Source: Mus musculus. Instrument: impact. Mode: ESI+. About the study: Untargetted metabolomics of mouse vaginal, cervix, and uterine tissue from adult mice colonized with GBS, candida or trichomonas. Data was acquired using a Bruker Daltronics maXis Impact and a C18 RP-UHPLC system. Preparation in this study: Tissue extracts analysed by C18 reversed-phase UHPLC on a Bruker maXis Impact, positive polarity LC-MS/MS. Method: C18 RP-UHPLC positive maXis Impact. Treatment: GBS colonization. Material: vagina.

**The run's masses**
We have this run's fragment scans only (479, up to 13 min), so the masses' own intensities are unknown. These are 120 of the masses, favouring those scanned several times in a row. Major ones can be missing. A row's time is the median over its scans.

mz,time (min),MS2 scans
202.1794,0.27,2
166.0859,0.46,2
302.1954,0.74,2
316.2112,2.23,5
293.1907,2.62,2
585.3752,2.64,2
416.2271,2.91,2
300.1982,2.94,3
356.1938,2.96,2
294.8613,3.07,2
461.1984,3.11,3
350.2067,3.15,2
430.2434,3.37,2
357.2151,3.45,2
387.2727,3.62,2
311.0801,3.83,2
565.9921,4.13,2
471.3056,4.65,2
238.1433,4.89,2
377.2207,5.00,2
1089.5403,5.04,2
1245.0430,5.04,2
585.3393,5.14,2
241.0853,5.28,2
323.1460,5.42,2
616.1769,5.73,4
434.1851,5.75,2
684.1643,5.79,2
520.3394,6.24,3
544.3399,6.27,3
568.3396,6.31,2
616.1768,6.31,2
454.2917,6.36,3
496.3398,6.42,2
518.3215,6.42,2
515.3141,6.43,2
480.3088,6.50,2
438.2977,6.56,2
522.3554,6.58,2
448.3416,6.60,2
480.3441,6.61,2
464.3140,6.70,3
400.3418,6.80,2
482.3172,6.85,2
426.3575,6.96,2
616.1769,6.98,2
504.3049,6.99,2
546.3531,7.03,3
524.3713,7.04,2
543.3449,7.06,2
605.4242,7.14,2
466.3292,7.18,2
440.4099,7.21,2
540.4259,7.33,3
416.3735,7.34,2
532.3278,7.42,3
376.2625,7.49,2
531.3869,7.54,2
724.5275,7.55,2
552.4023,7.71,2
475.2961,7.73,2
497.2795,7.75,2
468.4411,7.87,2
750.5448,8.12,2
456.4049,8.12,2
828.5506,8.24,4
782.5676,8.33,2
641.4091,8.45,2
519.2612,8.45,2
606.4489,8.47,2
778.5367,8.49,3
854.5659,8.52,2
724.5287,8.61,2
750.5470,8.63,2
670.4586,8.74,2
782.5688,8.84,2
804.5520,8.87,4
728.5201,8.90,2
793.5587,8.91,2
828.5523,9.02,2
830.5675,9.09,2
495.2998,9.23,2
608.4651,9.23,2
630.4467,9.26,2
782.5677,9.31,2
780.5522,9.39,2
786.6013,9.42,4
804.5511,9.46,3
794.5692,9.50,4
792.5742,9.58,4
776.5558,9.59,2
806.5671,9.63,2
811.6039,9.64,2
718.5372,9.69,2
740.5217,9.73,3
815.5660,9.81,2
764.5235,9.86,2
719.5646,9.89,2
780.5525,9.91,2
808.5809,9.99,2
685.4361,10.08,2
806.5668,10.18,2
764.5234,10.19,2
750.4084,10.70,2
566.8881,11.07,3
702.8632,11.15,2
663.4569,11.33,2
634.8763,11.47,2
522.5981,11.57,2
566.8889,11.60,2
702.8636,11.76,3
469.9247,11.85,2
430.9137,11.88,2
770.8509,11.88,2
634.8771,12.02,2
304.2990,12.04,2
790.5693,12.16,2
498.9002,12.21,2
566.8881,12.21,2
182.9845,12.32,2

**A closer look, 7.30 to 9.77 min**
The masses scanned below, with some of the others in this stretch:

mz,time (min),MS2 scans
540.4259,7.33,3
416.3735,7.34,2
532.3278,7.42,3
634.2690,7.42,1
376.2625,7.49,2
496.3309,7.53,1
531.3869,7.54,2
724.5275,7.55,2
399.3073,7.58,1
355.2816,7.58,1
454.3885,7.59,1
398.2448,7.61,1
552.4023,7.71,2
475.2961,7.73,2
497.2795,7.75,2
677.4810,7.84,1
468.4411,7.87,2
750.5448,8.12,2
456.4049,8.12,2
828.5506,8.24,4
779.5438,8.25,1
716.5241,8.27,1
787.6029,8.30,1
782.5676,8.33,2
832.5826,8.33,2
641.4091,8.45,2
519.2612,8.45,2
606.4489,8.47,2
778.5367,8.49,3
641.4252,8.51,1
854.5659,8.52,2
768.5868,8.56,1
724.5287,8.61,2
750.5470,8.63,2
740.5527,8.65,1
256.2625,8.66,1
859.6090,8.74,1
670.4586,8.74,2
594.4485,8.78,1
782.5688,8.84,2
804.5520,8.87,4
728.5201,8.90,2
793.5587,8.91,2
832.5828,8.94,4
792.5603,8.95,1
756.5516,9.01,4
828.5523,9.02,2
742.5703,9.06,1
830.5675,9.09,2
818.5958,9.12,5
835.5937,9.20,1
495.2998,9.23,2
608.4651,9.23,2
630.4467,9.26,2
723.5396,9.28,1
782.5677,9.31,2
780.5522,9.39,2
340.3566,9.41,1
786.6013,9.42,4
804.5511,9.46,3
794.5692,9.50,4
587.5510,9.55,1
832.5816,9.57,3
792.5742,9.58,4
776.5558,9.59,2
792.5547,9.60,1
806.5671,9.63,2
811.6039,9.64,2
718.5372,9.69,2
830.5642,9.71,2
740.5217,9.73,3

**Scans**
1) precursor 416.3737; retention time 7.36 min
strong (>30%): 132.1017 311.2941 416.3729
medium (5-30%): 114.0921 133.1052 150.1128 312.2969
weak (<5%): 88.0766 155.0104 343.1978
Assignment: C24H50NO4+; most likely C24H49NO4 as [M+H]+. No structure assigned. Another ion of the same compound would help confirm this. (p = 0.72).
Assigned peaks: m/z 88.0766 C4H10NO+; m/z 114.0921 C6H12NO+; m/z 132.1017 C6H14NO2+; m/z 150.1128 C6H16NO3+; m/z 311.2941 C20H39O2+; m/z 416.3729 C24H50NO4+ (precursor)

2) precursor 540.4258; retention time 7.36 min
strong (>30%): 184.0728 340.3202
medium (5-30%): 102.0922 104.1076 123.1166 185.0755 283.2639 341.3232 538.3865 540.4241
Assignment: Fragments with one fitting formula: 123.1166 C9H15+, 104.1076 C5H14NO+.

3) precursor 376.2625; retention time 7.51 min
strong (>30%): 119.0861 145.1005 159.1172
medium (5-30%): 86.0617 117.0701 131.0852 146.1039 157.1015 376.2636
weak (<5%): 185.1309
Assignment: Best ion formula, uncertain: C26H34NO+. (p = 0.58).
Assigned peaks: m/z 117.0701 C9H9+; m/z 119.0861 C9H11+; m/z 131.0852 C10H11+; m/z 145.1005 C11H13+; m/z 157.1015 C12H13+; m/z 159.1172 C12H15+; m/z 376.2636 C26H34NO+ (precursor)

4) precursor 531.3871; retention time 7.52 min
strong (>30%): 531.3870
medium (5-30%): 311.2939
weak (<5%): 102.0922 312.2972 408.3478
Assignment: Best ion formula, uncertain: C27H56NaO8+. (p = 0.73). Likely class: Organooxygen compounds. Another ion of the same compound would help confirm this.
Assigned peaks: m/z 311.2939 C20H39O2+; m/z 531.3870 C27H56NaO8+ (precursor)

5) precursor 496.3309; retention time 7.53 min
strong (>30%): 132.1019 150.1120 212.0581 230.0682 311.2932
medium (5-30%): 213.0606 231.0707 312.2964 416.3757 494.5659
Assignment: C24H50NO7S+; most likely C24H49NO7S as [M+H]+. No structure assigned. (p = 0.93).
Chance of each structure for C24H49NO7S [M+H]+: CCCCCCCCCCCCCCCCCC(=O)OCCN(CCO)CCOS(=O)(=O)O (in silico) 21%; other 79%
Assigned peaks: m/z 132.1019 C6H14NO2+; m/z 150.1120 C6H16NO3+; m/z 212.0581 C6H14NO5S+

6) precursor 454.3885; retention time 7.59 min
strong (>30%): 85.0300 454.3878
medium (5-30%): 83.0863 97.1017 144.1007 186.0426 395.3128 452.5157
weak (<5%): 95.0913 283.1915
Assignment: Composition C27H52NO4+; not identified further. A better scan would help confirm this.

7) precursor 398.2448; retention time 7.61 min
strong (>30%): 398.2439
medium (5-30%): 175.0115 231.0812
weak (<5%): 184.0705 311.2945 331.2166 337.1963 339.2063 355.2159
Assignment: Composition C26H33NNaO+; not identified further. Another ion of the same compound would help confirm this.

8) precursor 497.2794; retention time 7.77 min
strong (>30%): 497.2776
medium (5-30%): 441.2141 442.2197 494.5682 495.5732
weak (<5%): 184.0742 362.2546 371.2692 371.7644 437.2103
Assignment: Best ion formula, uncertain: C24H41N4O5S+. A better scan would help confirm this.

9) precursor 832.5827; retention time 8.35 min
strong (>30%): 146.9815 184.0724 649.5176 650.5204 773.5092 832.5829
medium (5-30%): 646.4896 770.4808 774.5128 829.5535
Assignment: Best ion formula, uncertain: C46H84NNaO8P+. (p = 0.61). Likely class: Glycerophospholipids.
Assigned peaks: m/z 146.9815 C2H5NaO4P+; m/z 773.5092 C43H75NaO8P+; m/z 832.5829 C46H84NNaO8P+ (precursor)

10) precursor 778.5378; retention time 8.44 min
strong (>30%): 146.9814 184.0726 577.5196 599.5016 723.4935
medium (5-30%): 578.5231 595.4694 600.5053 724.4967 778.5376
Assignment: Composition C44H77NO8P+; not identified further. (p = 0.97). Likely class: Glycerophospholipids. A better scan would help confirm this.
Assigned peaks: m/z 577.5196 C37H69O4+; m/z 595.4694 C32H68O7P+; m/z 599.5016 C39H67O4+; m/z 723.4935 C41H72O8P+; m/z 778.5376 C44H77NO8P+ (precursor)

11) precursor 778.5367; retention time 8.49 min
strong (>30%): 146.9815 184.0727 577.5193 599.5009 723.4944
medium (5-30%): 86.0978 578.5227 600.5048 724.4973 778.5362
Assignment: Composition C44H77NO8P+; not identified further. A better scan would help confirm this.

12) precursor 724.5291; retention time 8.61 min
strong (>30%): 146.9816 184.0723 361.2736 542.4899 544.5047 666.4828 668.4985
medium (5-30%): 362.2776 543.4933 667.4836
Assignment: Composition C41H75NO7P+; not identified further.

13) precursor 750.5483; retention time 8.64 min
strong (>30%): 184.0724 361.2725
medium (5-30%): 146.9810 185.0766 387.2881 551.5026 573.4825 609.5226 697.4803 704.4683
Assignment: Best ion formula, uncertain: C40H81NO7PS+. A better scan would help confirm this. (p = 0.66).
Assigned peaks: m/z 361.2725 C23H37O3+; m/z 387.2881 C25H39O3+; m/z 551.5026 C35H67O4+; m/z 609.5226 C34H74O6P+

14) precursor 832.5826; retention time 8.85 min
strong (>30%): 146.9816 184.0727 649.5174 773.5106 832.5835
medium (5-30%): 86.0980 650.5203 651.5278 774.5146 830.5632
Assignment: Best ion formula, uncertain: C46H84NNaO8P+. (p = 0.61). Likely class: Glycerophospholipids.
Assigned peaks: m/z 146.9816 C2H5NaO4P+; m/z 773.5106 C43H75NaO8P+; m/z 832.5835 C46H84NNaO8P+ (precursor)

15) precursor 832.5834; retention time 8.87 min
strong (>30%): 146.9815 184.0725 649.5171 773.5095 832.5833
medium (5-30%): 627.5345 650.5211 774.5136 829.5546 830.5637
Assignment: Best ion formula, uncertain: C46H84NNaO8P+. (p = 0.61). Likely class: Glycerophospholipids.
Assigned peaks: m/z 146.9815 C2H5NaO4P+; m/z 773.5095 C43H75NaO8P+; m/z 832.5833 C46H84NNaO8P+ (precursor)

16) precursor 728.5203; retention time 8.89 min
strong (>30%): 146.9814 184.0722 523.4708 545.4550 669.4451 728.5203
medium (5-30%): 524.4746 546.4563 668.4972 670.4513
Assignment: Best ion formula, uncertain: C38H76NNaO8P+. (p = 0.75). Likely class: Glycerophospholipids.
Assigned peaks: m/z 146.9814 C2H5NaO4P+; m/z 668.4972 C36H72NNaO6P+; m/z 669.4451 C35H67NaO8P+; m/z 728.5203 C38H76NNaO8P+ (precursor)

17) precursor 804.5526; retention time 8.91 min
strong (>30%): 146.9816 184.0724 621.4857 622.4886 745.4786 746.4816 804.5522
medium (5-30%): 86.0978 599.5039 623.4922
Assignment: Tentatively the lipid PC 36:4 (C44H80NO8P, [M+Na]+). (p = 0.60).
Assigned peaks: m/z 146.9816 C2H5NaO4P+; m/z 599.5039 C39H67O4+; m/z 745.4786 C41H71NaO8P+; m/z 804.5522 C44H80NNaO8P+ (precursor)

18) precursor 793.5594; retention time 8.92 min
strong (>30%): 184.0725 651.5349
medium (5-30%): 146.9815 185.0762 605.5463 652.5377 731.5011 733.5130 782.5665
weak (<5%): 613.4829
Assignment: Best ion formula, uncertain: C45H79NO8P+. (p = 0.90) Likely class: Glycerophospholipids. The selected precursor is its M+1 isotope peak.

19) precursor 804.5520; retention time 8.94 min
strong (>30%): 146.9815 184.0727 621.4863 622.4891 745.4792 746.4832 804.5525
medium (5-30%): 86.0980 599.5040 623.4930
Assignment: Tentatively the lipid PC 36:4 (C44H80NO8P, [M+Na]+). (p = 0.60).
Assigned peaks: m/z 146.9815 C2H5NaO4P+; m/z 599.5040 C39H67O4+; m/z 745.4792 C41H71NaO8P+; m/z 804.5525 C44H80NNaO8P+ (precursor)

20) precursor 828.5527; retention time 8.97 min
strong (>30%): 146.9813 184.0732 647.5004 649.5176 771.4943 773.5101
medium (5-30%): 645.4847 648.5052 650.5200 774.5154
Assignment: Best ion formula, uncertain: C46H80NNaO8P+. (p = 0.53).
Assigned peaks: m/z 146.9813 C2H5NaO4P+; m/z 771.4943 C43H73NaO8P+

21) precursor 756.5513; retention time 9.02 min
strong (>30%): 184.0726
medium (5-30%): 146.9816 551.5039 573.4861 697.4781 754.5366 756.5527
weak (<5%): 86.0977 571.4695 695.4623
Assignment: C42H79NO8P+; most likely C42H78NO8P as [M+H]+. No structure assigned. (p = 0.87). Likely class: Glycerophospholipids.
Assigned peaks: m/z 551.5039 C35H67O4+; m/z 573.4861 C37H65O4+; m/z 697.4781 C39H70O8P+; m/z 756.5527 C42H79NO8P+ (precursor)

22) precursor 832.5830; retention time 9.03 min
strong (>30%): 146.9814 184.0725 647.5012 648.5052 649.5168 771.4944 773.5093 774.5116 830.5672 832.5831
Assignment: Best ion formula, uncertain: C48H83NO8P+. A better scan would help confirm this. (p = 0.87).
Assigned peaks: m/z 773.5093 C45H74O8P+; m/z 832.5831 C48H83NO8P+ (precursor)

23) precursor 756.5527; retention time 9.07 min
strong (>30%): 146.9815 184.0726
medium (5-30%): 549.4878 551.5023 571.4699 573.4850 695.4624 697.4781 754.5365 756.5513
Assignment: C42H79NO8P+; most likely C42H78NO8P as [M+H]+. No structure assigned. (p = 0.87). Likely class: Glycerophospholipids.
Assigned peaks: m/z 549.4878 C35H65O4+; m/z 551.5023 C35H67O4+; m/z 571.4699 C37H63O4+; m/z 697.4781 C39H70O8P+; m/z 756.5513 C42H79NO8P+ (precursor)

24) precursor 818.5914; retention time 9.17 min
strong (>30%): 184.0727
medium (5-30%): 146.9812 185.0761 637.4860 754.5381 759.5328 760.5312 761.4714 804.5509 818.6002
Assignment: Likely the lipid PC 36:2;O2 (C44H84NO10P, [M+H]+). (p = 0.72).
Assigned peaks: m/z 754.5381 C42H77NO8P+; m/z 818.6002 C44H85NO10P+ (precursor)

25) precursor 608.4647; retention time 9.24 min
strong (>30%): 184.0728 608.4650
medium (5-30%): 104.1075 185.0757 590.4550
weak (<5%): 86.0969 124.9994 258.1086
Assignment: [M+H]+ of LPC 24:0, C32H66NO7P (rule-based lipid annotation).
Assigned peaks: m/z 104.1075 C5H14NO+; m/z 124.9994 C2H6O4P+; m/z 590.4550 C32H65NO6P+; m/z 608.4650 C32H67NO7P+ (precursor)

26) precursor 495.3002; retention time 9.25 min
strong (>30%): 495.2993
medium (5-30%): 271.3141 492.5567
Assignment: Composition C29H45NaO3P+; not identified further. Another ion of the same compound would help confirm this.

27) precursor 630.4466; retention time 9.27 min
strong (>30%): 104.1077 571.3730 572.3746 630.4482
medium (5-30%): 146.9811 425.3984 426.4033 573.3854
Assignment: Elutes with scan 25, and together they fit one molecule, C32H66NO7P, as [M+H]+ there and [M+Na]+ here. Likely the lipid LPC 24:0 (C32H66NO7P, [M+Na]+). (p = 0.79).
Assigned peaks: m/z 104.1077 C5H14NO+; m/z 146.9811 C2H5NaO4P+; m/z 425.3984 C27H53O3+; m/z 571.3730 C29H57NaO7P+; m/z 630.4482 C32H66NNaO7P+ (precursor)

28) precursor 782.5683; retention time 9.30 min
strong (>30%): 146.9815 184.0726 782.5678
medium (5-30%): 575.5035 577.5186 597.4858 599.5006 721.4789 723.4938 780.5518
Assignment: Best ion formula, uncertain: C44H81NO8P+. (p = 0.70). Likely class: Glycerophospholipids.
Assigned peaks: m/z 575.5035 C37H67O4+; m/z 577.5186 C37H69O4+; m/z 723.4938 C41H72O8P+; m/z 782.5678 C44H81NO8P+ (precursor)

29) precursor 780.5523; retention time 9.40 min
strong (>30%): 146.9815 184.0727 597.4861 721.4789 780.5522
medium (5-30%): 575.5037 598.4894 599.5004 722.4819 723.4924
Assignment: Tentatively the lipid PC 34:2 (C42H80NO8P, [M+Na]+). (p = 0.52).
Assigned peaks: m/z 146.9815 C2H5NaO4P+; m/z 575.5037 C37H67O4+; m/z 599.5004 C37H68NaO4+; m/z 721.4789 C39H71NaO8P+; m/z 723.4924 C39H73NaO8P+; m/z 780.5522 C42H80NNaO8P+ (precursor)

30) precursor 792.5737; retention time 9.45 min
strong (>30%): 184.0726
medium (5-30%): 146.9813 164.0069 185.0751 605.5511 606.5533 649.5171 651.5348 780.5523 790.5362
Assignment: Best ion formula, uncertain: C42H83NO10P+. Another ion of the same compound would help confirm this. (p = 0.65).
Assigned peaks: m/z 605.5511 C39H73O4+; m/z 649.5171 C36H74O7P+

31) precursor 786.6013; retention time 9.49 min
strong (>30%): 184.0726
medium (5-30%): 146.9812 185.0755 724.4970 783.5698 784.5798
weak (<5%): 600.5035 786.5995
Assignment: Composition C44H85NO8P+; not identified further. (p = 0.98) Likely class: Glycerophospholipids. A better scan would help confirm this.

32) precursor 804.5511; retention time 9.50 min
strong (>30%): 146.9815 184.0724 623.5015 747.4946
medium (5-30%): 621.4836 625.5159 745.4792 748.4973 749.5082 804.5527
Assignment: Best ion formula, uncertain: C46H79NO8P+. A better scan would help confirm this. (p = 0.76).
Assigned peaks: m/z 621.4836 C34H70O7P+; m/z 745.4792 C43H70O8P+; m/z 747.4946 C43H72O8P+; m/z 804.5527 C46H79NO8P+ (precursor)

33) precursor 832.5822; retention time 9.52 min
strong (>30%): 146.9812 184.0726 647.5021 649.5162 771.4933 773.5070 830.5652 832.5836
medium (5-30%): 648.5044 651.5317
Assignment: Best ion formula, uncertain: C48H83NO8P+. A better scan would help confirm this.

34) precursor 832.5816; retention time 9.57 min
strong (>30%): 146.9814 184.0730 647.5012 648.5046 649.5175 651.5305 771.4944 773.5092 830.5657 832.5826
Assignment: C48H83NO8P+; most likely C48H82NO8P as [M+H]+. No structure assigned. A better scan would help confirm this. (p = 0.82).
Assigned peaks: m/z 651.5305 C36H76O7P+; m/z 773.5092 C45H74O8P+; m/z 832.5826 C48H83NO8P+ (precursor)

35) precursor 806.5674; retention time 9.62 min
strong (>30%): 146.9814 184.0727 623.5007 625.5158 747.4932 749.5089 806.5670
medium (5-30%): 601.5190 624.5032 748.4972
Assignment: Composition C46H81NO8P+; not identified further. (p = 0.95). Likely class: Glycerophospholipids.
Assigned peaks: m/z 601.5190 C39H69O4+; m/z 623.5007 C34H72O7P+; m/z 625.5158 C34H74O7P+; m/z 747.4932 C43H72O8P+; m/z 749.5089 C43H74O8P+; m/z 806.5670 C46H81NO8P+ (precursor)

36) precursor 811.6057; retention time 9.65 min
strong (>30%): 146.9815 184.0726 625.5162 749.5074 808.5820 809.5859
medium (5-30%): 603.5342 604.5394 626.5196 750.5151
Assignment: Best ion formula, uncertain: C46H85NO8P+. The selected precursor is its M+1 isotope peak.

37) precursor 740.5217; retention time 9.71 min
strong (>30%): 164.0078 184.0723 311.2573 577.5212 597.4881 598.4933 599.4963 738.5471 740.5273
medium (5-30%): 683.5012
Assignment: Composition C39H76NNaO8P+; not identified further. (p = 0.98). Likely class: Glycerophospholipids. Another ion of the same compound would help confirm this.
Assigned peaks: m/z 164.0078 C2H8NNaO4P+; m/z 311.2573 C19H35O3+; m/z 577.5212 C37H69O4+; m/z 598.4933 C33H70NNaO4P+; m/z 740.5273 C39H76NNaO8P+ (precursor)

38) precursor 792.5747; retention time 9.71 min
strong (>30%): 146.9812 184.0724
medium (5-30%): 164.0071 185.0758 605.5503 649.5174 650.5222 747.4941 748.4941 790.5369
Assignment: Best ion formula, uncertain: C42H83NO10P+. Another ion of the same compound would help confirm this. (p = 0.52).
Assigned peaks: m/z 605.5503 C39H73O4+; m/z 649.5174 C36H74O7P+

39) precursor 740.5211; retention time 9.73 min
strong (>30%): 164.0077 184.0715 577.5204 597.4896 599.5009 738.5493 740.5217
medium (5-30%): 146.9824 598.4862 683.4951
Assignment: Composition C39H76NNaO8P+; not identified further. (p = 0.98). Likely class: Glycerophospholipids. Another ion of the same compound would help confirm this.
Assigned peaks: m/z 146.9824 C2H5NaO4P+; m/z 164.0077 C2H8NNaO4P+; m/z 577.5204 C37H69O4+; m/z 599.5009 C37H68NaO4+; m/z 740.5217 C39H76NNaO8P+ (precursor)

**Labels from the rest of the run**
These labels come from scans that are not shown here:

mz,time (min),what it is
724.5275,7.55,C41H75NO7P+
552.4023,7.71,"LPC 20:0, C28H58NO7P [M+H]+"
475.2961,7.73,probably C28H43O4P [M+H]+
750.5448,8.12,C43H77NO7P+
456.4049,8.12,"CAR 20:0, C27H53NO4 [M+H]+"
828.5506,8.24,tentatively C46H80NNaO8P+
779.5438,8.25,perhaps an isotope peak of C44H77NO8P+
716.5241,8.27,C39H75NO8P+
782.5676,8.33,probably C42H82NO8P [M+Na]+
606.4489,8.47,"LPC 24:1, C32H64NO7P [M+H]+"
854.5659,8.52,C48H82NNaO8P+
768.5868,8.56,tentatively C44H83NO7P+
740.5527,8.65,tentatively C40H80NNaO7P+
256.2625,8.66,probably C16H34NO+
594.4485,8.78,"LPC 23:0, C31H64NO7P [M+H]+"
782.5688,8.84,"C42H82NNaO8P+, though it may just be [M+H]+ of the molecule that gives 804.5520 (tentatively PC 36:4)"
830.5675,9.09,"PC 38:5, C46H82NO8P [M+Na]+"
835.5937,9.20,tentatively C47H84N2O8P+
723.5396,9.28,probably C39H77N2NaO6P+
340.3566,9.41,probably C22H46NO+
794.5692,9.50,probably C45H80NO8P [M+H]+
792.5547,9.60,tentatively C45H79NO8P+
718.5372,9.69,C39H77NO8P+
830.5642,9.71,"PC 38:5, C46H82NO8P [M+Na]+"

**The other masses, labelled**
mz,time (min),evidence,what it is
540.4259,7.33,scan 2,unknown
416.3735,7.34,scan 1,probably C24H49NO4 [M+H]+
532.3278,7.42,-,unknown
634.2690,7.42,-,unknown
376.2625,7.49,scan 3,tentatively C26H34NO+
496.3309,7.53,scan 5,probably C24H49NO7S [M+H]+
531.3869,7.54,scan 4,tentatively C27H56NaO8+
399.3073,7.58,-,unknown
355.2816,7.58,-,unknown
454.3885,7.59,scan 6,probably C27H52NO4+
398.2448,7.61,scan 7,probably C26H33NNaO+
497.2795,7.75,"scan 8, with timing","tentatively C24H41N4O5S+, though it may just be [M+Na]+ of the molecule that gives 475.2961 (C28H43O4P)"
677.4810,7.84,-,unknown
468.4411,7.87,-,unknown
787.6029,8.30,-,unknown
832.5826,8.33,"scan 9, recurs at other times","tentatively C46H84NNaO8P+ (perhaps background, or a peak's tail)"
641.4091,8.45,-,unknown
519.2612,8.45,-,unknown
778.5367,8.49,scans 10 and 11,probably C44H77NO8P+
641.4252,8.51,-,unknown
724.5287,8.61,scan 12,probably C41H75NO7P+
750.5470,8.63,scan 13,tentatively C40H81NO7PS+
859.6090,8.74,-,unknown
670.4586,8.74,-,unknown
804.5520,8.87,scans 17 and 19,"tentatively PC 36:4, C44H80NO8P [M+Na]+"
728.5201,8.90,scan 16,tentatively C38H76NNaO8P+
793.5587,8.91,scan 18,perhaps an isotope peak of C45H79NO8P+
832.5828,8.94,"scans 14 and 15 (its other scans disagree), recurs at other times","tentatively C46H84NNaO8P+ (perhaps background, or a peak's tail)"
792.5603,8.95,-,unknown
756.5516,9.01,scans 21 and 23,probably C42H78NO8P [M+H]+
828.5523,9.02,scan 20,tentatively C46H80NNaO8P+
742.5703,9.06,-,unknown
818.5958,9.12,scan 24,"likely PC 36:2;O2, C44H84NO10P [M+H]+"
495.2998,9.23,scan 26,probably C29H45NaO3P+
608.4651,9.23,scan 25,"LPC 24:0, C32H66NO7P [M+H]+"
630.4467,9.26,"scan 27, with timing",probably [M+Na]+ of the molecule that gives 608.4651 (LPC 24:0)
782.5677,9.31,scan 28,tentatively C44H81NO8P+
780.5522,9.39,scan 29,"tentatively PC 34:2, C42H80NO8P [M+Na]+"
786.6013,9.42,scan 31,probably C44H85NO8P+
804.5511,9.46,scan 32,tentatively C46H79NO8P+
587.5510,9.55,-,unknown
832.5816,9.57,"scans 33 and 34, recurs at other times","probably C48H82NO8P [M+H]+ (perhaps background, or a peak's tail)"
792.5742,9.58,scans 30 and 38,tentatively C42H83NO10P+
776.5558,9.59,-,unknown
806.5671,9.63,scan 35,C46H81NO8P+
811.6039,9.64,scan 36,perhaps an isotope peak of C46H85NO8P+
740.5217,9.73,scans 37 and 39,probably C39H76NNaO8P+

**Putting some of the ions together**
- At 9.23 min, 2 masses probably come from one molecule, LPC 24:0 (C32H66NO7P): 608.4651 [M+H]+ and 630.4467 [M+Na]+.